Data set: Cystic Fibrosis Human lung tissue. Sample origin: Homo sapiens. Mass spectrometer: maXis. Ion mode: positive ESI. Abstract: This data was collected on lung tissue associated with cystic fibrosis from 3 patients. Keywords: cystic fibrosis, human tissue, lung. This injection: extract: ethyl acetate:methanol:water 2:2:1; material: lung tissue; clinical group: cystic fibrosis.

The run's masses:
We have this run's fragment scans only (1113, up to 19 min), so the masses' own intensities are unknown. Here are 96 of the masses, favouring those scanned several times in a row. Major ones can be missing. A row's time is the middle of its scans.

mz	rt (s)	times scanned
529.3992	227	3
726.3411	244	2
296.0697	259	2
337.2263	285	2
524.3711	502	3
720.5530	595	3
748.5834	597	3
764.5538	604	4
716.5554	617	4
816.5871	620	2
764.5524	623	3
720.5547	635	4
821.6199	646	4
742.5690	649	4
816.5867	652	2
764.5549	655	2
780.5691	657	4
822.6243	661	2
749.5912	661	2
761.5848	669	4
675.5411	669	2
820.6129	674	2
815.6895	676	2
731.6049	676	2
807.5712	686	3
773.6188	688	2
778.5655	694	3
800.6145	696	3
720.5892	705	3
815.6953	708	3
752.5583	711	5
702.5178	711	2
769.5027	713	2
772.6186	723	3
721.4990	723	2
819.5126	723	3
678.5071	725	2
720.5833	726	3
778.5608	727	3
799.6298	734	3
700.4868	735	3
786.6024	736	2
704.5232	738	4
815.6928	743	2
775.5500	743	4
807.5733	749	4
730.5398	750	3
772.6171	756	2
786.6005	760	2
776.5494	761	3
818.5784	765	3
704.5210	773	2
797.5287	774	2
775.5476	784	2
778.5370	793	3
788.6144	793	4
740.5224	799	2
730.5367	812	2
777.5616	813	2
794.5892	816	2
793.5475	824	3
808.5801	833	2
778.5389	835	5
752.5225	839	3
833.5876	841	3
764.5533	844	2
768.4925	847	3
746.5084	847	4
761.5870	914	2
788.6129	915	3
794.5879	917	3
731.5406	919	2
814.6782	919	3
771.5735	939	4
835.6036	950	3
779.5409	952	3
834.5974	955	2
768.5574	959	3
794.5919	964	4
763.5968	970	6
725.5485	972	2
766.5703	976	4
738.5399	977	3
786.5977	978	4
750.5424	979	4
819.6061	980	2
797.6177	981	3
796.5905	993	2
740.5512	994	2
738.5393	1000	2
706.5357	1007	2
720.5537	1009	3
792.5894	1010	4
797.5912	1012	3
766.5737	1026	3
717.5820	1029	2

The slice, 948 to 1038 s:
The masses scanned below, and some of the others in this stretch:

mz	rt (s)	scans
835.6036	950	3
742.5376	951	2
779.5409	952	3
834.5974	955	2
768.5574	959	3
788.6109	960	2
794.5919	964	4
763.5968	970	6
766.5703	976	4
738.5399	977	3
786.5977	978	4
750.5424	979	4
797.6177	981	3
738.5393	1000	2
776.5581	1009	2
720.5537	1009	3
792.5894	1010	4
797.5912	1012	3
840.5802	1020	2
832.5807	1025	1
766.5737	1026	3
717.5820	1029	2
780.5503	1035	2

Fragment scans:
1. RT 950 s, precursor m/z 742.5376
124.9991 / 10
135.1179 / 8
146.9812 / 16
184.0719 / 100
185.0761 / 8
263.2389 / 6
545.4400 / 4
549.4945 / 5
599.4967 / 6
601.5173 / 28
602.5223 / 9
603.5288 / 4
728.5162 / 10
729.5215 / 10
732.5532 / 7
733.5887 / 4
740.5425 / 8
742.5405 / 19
The ion is C41H77NO8P+.
Assigned peaks: 742.5405 precursor; 728.5162 C40H75NO8P+ (loss of CH2); 601.5173 C39H69O4+; 263.2389 C18H31O+; 135.1179 C10H15+

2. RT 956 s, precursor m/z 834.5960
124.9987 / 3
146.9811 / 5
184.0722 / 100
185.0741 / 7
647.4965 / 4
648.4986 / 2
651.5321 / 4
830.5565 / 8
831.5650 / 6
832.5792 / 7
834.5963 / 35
Lipid PC 40:6 (C48H84NO8P, [M+H]+); chains and positions are not fixed.

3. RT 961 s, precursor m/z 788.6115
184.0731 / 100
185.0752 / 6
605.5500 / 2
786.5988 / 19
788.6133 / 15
[M+H]+ of PC 36:1, C44H86NO8P (rule-based lipid annotation).

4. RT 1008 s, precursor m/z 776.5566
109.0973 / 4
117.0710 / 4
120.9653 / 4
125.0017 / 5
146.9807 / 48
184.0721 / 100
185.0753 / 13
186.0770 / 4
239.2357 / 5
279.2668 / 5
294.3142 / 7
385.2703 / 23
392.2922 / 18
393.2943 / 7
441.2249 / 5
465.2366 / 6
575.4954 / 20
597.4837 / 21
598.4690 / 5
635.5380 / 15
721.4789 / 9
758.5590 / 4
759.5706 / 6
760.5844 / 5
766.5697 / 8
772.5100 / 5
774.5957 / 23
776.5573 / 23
The ion is C45H79NO7P+. Likely class: Glycerophospholipids.
Assigned peaks: 776.5573 precursor; 465.2366 C25H38O6P+; 294.3142 C20H40N+; 279.2668 C19H35O+; 239.2357 C16H31O+

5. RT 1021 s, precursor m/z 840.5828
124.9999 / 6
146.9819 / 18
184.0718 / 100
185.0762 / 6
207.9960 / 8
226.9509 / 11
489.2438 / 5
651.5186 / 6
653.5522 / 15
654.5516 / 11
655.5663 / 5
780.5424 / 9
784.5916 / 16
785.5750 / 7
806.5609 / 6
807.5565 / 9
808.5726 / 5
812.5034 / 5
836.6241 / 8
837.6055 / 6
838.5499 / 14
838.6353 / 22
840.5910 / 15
Best ion formula, uncertain: C46H83NO10P+.
Assigned peaks: 785.5750 C44H82O9P+ (loss of C2HNO); 655.5663 C43H75O4+; 651.5186 C39H71O7+

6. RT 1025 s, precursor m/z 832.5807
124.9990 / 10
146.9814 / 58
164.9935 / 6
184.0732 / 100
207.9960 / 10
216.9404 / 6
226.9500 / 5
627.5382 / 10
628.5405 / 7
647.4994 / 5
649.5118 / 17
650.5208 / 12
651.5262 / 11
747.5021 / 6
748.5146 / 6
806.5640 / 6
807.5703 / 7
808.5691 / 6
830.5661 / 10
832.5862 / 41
Likely formula C48H82NO8P ([M+H]+, ion C48H83NO8P+).
Assigned peaks: 832.5862 precursor; 806.5640 C46H81NO8P+ (loss of C2H2); 627.5382 C41H71O4+; 164.9935 C4H6O5P+

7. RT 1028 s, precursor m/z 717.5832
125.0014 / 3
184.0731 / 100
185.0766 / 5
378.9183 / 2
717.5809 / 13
Likely formula C40H81N2O6P ([M+H]+, ion C40H82N2O6P+). Likely class: Sphingolipids.

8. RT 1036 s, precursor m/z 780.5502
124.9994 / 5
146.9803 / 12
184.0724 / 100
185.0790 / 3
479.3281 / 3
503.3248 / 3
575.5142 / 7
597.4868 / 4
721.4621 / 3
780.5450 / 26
Best ion formula, uncertain: C42H80NNaO8P+. Likely class: Glycerophospholipids.

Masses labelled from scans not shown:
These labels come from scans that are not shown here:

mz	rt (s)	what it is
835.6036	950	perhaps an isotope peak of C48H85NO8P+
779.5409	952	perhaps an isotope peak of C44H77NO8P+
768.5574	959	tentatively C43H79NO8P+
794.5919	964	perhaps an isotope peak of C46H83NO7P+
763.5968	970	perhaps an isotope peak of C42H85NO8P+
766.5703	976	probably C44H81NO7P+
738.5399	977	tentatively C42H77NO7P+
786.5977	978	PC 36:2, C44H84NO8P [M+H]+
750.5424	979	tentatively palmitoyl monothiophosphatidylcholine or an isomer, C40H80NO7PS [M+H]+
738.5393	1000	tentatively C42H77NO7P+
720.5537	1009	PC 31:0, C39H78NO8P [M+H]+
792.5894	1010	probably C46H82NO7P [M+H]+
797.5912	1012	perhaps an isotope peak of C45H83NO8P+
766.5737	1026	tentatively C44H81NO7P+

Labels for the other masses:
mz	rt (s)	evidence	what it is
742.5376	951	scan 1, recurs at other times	C41H77NO8P+ (perhaps background, or a peak's tail)
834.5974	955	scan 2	PC 40:6, C48H84NO8P [M+H]+
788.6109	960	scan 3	PC 36:1, C44H86NO8P [M+H]+
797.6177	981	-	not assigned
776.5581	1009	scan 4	C45H79NO7P+
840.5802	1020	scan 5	tentatively C46H83NO10P+
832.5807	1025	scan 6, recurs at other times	probably C48H82NO8P [M+H]+ (perhaps background, or a peak's tail)
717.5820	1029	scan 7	probably C40H81N2O6P [M+H]+
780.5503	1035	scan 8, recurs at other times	tentatively C42H80NNaO8P+ (perhaps background, or a peak's tail)